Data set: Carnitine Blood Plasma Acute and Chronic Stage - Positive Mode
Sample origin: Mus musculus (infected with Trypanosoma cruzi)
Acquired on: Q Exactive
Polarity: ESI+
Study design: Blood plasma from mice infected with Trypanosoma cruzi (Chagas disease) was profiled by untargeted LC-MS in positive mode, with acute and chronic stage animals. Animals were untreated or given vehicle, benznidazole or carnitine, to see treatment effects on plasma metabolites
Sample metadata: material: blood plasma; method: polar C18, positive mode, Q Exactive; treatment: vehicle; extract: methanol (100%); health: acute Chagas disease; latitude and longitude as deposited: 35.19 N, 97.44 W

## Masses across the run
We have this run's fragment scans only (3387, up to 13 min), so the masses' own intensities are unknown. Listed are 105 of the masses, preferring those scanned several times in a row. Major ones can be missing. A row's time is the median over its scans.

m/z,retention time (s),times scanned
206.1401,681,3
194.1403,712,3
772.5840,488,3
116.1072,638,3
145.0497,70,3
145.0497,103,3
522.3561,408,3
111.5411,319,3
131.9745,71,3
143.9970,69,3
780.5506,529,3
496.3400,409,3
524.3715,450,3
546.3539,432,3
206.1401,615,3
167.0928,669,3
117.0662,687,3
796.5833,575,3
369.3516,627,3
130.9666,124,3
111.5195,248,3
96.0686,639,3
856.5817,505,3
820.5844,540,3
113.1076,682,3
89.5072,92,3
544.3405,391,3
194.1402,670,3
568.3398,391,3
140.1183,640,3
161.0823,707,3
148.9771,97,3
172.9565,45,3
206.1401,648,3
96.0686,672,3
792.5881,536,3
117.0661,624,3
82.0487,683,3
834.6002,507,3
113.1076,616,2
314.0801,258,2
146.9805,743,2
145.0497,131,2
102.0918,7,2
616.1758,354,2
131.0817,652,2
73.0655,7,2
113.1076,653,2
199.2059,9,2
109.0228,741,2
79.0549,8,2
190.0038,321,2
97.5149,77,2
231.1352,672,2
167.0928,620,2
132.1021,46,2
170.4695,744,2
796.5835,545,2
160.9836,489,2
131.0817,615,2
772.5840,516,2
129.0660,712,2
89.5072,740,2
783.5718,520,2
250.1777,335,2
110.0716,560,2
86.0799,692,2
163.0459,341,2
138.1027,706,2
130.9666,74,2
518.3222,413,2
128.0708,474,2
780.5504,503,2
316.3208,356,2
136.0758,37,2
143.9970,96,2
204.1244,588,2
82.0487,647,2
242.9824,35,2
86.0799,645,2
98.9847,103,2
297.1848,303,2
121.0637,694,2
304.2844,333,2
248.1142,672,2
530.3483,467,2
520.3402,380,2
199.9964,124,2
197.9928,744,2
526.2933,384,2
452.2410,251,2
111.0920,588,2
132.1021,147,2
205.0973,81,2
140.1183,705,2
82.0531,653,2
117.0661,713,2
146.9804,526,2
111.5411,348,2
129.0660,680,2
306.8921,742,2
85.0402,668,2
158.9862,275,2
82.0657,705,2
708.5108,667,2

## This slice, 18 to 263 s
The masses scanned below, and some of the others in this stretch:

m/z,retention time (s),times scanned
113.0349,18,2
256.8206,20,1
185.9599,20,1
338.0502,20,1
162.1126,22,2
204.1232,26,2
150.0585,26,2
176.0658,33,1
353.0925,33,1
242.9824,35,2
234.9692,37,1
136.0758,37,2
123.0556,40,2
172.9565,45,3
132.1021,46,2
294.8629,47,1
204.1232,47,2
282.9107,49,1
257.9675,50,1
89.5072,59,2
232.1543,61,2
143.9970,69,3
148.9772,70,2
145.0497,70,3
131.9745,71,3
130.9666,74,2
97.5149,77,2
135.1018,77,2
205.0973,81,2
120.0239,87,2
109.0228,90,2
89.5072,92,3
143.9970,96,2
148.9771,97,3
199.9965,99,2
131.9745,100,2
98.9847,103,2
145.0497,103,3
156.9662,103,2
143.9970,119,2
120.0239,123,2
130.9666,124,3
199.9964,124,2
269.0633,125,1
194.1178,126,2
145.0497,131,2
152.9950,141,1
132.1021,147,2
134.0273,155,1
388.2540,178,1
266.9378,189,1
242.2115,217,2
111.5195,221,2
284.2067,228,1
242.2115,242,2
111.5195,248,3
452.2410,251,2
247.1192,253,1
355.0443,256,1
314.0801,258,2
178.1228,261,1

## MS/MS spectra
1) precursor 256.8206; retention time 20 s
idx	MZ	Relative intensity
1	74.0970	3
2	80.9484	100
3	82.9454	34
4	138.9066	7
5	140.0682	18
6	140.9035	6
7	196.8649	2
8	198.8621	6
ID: Likely inorganic or metal-containing ion.

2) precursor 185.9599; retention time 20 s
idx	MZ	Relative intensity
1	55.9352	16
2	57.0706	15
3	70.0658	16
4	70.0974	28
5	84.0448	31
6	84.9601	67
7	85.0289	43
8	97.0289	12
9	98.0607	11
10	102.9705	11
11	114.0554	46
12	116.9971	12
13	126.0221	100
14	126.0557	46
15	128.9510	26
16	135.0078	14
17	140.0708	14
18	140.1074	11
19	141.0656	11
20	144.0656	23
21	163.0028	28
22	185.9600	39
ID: No confident match or formula.

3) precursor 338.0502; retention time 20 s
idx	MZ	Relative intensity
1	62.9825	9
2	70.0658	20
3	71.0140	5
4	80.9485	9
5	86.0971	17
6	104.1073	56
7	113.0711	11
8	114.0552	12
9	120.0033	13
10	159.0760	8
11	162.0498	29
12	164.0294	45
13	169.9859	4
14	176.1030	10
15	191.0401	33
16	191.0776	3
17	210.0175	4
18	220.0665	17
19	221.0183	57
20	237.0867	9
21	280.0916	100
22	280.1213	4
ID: Small ions: 114.0552 C5H8NO2+, 113.0711 C5H9N2O+, 104.1073 C5H14NO+, 86.0971 C5H12N+, 70.0658 C4H8N+. Possible markers: 104.1073 (choline), 86.0971 (leucine or isoleucine immonium), 70.0658 (proline immonium).

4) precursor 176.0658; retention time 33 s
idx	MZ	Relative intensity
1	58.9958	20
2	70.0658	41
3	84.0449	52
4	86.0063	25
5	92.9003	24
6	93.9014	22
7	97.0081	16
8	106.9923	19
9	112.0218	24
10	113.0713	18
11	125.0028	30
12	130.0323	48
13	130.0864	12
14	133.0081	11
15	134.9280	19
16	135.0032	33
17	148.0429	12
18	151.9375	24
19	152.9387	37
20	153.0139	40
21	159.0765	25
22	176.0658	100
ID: Tentative composition C5H10N3O4+. Possibly formed in the source. Some main peaks are unassigned, so the spectrum may be mixed.

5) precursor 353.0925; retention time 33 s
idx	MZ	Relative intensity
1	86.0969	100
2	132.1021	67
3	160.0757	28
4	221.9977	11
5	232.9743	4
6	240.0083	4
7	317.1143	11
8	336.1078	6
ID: Tentative formulas, best first: C14H17N4O5S+, score 0.11. Small ions: 86.0969 C5H12N+. Possible markers: 86.0969 (leucine or isoleucine immonium).

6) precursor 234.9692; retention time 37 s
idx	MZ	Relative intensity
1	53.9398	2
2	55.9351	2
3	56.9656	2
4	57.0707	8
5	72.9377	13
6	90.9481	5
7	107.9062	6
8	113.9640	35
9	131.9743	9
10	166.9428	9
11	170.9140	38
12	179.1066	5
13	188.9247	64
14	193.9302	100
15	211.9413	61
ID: Probably not a sample metabolite as such: iron adduct ion, FeC6H10NO3Cl+.

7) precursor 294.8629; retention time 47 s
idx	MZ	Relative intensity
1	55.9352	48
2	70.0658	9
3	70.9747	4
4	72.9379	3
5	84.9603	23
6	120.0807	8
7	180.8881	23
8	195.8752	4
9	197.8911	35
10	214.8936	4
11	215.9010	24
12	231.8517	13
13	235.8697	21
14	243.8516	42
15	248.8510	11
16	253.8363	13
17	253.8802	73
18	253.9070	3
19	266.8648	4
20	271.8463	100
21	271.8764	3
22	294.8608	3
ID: Likely inorganic or metal-containing ion.

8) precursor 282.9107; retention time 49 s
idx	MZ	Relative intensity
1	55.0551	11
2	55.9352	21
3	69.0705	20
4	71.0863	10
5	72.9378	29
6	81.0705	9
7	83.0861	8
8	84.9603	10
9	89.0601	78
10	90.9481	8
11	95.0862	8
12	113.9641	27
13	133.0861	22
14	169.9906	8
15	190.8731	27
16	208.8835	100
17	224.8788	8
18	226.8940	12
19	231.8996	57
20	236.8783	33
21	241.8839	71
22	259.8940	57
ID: Likely inorganic or metal-containing ion.

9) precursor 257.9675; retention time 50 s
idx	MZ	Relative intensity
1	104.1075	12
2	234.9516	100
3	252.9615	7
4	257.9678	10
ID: Likely inorganic or metal-containing ion.

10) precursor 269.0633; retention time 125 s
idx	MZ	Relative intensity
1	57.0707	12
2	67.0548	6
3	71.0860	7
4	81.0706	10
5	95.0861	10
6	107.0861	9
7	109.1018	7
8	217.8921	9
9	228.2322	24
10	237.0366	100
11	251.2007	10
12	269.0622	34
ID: Tentative formulas, best first: C16H13O2S+, score 0.48; C10H14NaO7+, score 0.44. Mass differences fit CH4O to 237.0366. Small ions: 81.0706 C6H9+, 71.0860 C5H11+, 67.0548 C5H7+, 57.0707 C4H9+.

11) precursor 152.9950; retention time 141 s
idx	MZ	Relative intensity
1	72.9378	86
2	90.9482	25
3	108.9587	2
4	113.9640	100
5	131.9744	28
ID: Likely inorganic or metal-containing ion.

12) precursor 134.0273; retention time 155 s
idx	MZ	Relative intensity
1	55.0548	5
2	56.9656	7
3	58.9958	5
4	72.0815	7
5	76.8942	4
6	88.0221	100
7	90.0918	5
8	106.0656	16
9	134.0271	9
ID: [M+H]+ of C4H7NO2S, probably Thiazolidine-4-carboxylic acid, O=C(O)C1CSCN1.
Annotated peaks: 55.0548 = C4H7+ (HNO2S lost); 58.9958 = C2H3S+ (C2H5NO2 lost); 88.0221 = C3H6NS+ (CH2O2 lost); 134.0271 = precursor
Candidates for C4H7NO2S [M+H]+, with the chance of each: Thiazolidine-4-carboxylic acid, O=C(O)C1CSCN1, p=82%; other, p=18%

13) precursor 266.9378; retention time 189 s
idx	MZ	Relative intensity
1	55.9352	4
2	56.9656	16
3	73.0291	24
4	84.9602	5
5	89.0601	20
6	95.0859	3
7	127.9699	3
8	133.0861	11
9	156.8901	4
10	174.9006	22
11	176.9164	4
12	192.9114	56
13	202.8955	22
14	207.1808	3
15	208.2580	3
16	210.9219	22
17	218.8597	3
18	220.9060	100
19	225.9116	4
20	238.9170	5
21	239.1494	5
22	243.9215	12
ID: Likely inorganic or metal-containing ion.

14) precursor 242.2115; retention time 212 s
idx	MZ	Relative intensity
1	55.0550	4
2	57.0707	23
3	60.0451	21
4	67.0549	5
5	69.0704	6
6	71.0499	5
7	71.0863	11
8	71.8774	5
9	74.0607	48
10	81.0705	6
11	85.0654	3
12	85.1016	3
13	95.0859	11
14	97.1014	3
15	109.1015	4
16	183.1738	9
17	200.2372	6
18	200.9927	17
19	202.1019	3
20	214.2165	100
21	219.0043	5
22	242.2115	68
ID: Ion formula C14H28NO2+; adduct and structure open.
Annotated peaks: 55.0550 = C4H7+; 57.0707 = C4H9+; 60.0451 = C2H6NO+; 67.0549 = C5H7+; 69.0704 = C5H9+; 71.0499 = C4H7O+; 71.0863 = C5H11+; 74.0607 = C3H8NO+; 81.0705 = C6H9+; 95.0859 = C7H11+; 109.1015 = C8H13+; 214.2165 = C13H28NO+ (CO lost); 242.2115 = precursor

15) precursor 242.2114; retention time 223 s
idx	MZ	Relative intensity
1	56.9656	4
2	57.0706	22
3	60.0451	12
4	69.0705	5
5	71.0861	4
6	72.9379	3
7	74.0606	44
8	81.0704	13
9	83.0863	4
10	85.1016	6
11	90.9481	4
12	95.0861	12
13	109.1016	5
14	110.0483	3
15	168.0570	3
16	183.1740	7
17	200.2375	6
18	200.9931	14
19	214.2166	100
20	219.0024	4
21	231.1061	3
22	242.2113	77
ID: Ion formula C14H28NO2+; adduct and structure open.
Annotated peaks: 57.0706 = C4H9+; 60.0451 = C2H6NO+; 69.0705 = C5H9+; 71.0861 = C5H11+; 74.0606 = C3H8NO+; 81.0704 = C6H9+; 85.1016 = C6H13+; 95.0861 = C7H11+; 109.1016 = C8H13+; 183.1740 = C12H23O+ (C2H5NO lost); 214.2166 = C13H28NO+ (CO lost); 242.2113 = precursor

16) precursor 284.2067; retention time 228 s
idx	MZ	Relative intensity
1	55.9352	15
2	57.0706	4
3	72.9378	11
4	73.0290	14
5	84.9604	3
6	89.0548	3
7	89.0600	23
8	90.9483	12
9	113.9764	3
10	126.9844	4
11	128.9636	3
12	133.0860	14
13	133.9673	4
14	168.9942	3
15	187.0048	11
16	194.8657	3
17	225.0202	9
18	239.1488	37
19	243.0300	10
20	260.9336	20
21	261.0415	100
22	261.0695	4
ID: Mass differences fit C2H7N to 239.1488. Small ions: 73.0290 C3H5O2+.

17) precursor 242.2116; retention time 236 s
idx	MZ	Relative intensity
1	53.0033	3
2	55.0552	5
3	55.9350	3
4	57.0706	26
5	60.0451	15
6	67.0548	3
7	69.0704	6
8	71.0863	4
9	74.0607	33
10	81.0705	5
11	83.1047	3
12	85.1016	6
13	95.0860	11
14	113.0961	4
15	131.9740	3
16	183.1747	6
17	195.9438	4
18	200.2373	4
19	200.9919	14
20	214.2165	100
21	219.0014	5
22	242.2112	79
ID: Ion formula C14H28NO2+; adduct and structure open.
Annotated peaks: 55.0552 = C4H7+; 57.0706 = C4H9+; 60.0451 = C2H6NO+; 69.0704 = C5H9+; 71.0863 = C5H11+; 74.0607 = C3H8NO+; 81.0705 = C6H9+; 85.1016 = C6H13+; 95.0860 = C7H11+; 183.1747 = C12H23O+ (C2H5NO lost); 214.2165 = C13H28NO+ (CO lost); 242.2112 = precursor

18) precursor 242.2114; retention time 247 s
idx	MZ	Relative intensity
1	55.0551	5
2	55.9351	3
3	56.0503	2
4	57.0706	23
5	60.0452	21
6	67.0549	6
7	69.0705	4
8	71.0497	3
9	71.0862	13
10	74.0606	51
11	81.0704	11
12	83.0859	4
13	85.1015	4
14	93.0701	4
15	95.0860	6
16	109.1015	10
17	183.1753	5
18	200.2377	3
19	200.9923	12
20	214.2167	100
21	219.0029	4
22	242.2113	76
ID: Ion formula C14H28NO2+; adduct and structure open.
Annotated peaks: 55.0551 = C4H7+; 57.0706 = C4H9+; 60.0452 = C2H6NO+; 67.0549 = C5H7+; 69.0705 = C5H9+; 71.0862 = C5H11+; 74.0606 = C3H8NO+; 81.0704 = C6H9+; 95.0860 = C7H11+; 109.1015 = C8H13+; 183.1753 = C12H23O+ (C2H5NO lost); 214.2167 = C13H28NO+ (CO lost); 242.2113 = precursor

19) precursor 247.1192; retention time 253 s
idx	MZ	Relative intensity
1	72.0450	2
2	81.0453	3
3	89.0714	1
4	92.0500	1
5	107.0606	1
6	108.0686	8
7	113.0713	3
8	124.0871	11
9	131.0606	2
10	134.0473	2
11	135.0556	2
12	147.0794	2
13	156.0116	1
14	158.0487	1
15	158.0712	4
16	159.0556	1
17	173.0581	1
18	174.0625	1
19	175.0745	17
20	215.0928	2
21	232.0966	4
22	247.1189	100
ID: [M+H]+ of C12H14N4O2; best candidate, uncertain: 4-N-(2,6-dimethoxypyrimidin-4-yl)benzene-1,4-diamine, COc1cc(Nc2ccc(N)cc2)nc(OC)n1.
Annotated peaks: 72.0450 = C3H6NO+; 81.0453 = C4H5N2+; 89.0714 = C3H9N2O+; 92.0500 = C6H6N+; 107.0606 = C6H7N2+; 108.0686 = C6H8N2+•; 113.0713 = C5H9N2O+; 124.0871 = C6H10N3+; 131.0606 = C8H7N2+; 134.0473 = C7H6N2O+•; 135.0556 = C7H7N2O+; 147.0794 = C8H9N3+•; 158.0712 = C9H8N3+ (C3H7NO2 lost); 159.0556 = C9H7N2O+ (C3H8N2O lost); 175.0745 = C9H9N3O+•; 215.0928 = C11H11N4O+ (CH4O lost); 232.0966 = C11H12N4O2+•; 247.1189 = precursor
Candidates for C12H14N4O2 [M+H]+, with the chance of each: 4-N-(2,6-dimethoxypyrimidin-4-yl)benzene-1,4-diamine, COc1cc(Nc2ccc(N)cc2)nc(OC)n1, p=56%; other, p=44%

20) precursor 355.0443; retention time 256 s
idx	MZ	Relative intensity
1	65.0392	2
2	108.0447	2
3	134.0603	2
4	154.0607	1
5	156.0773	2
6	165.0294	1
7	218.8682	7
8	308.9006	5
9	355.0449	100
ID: Small ions: 108.0447 C6H6NO+, 65.0392 C5H5+.

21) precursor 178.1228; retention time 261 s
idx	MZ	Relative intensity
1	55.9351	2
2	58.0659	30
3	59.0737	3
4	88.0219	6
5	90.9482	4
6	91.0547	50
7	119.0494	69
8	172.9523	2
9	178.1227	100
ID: Ion formula C11H16NO+; adduct and structure open.
Annotated peaks: 58.0659 = C3H8N+; 91.0547 = C7H7+ (C4H9NO lost); 119.0494 = C8H7O+ (C3H9N lost); 178.1227 = precursor
Candidates for C11H16NO [M]+, with the chance of each: (3-formylphenyl)methyl-trimethylazanium, C[N+](C)(C)Cc1cccc(C=O)c1, p=34%; (2-formylphenyl)methyl-trimethylazanium, C[N+](C)(C)Cc1ccccc1C=O, p=27%; trimethyl(phenacyl)azanium, C[N+](C)(C)CC(=O)c1ccccc1, p=16%; (4-formylphenyl)methyl-trimethylazanium, C[N+](C)(C)Cc1ccc(C=O)cc1, p=4%; other, p=19%

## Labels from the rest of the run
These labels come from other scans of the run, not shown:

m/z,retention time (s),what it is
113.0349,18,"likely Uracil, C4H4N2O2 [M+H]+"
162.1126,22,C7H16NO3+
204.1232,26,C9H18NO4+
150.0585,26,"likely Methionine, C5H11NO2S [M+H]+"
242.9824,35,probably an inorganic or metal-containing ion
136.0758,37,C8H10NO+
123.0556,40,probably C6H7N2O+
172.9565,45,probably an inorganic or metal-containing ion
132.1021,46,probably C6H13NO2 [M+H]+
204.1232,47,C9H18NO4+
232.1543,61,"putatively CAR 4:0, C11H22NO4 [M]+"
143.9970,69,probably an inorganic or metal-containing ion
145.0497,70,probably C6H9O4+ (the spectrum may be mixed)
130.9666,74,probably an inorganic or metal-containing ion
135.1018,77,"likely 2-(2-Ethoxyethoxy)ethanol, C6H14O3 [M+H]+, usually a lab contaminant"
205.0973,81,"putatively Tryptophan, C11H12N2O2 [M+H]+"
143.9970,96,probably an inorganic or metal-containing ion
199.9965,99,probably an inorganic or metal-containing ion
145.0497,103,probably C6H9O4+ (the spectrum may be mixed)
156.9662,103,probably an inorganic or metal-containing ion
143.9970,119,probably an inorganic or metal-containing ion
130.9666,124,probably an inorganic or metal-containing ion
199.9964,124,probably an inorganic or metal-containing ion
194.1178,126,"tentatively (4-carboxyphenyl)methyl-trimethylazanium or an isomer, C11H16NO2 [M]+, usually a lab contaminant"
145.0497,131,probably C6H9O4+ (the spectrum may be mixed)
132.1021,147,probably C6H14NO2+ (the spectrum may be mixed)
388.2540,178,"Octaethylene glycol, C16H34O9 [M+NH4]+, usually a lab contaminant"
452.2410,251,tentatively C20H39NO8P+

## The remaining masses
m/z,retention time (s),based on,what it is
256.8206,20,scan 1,probably an inorganic or metal-containing ion
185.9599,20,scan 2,unlabelled
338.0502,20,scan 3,unlabelled
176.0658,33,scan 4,tentatively C5H10N3O4+ (the spectrum may be mixed)
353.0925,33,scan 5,unlabelled
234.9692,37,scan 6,probably an iron adduct ion
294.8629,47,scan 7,probably an inorganic or metal-containing ion
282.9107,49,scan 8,probably an inorganic or metal-containing ion
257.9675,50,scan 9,probably an inorganic or metal-containing ion
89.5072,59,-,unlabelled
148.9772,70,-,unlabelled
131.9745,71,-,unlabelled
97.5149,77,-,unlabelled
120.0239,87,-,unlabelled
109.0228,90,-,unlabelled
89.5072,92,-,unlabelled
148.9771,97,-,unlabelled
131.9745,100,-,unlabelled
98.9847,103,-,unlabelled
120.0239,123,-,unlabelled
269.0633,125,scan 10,unlabelled
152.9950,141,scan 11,probably an inorganic or metal-containing ion
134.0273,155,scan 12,"likely Thiazolidine-4-carboxylic acid, C4H7NO2S [M+H]+"
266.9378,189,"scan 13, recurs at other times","probably an inorganic or metal-containing ion (perhaps background, or a peak's tail)"
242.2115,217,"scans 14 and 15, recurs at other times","C14H28NO2+ (perhaps background, or a peak's tail)"
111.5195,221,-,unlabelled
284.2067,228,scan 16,unlabelled
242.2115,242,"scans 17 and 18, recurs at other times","C14H28NO2+ (perhaps background, or a peak's tail)"
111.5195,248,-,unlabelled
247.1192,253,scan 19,"tentatively 4-N-(2,6-dimethoxypyrimidin-4-yl)benzene-1,4-diamine, C12H14N4O2 [M+H]+"
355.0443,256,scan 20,unlabelled
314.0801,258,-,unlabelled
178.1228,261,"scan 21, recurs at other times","C11H16NO+ (perhaps background, or a peak's tail)"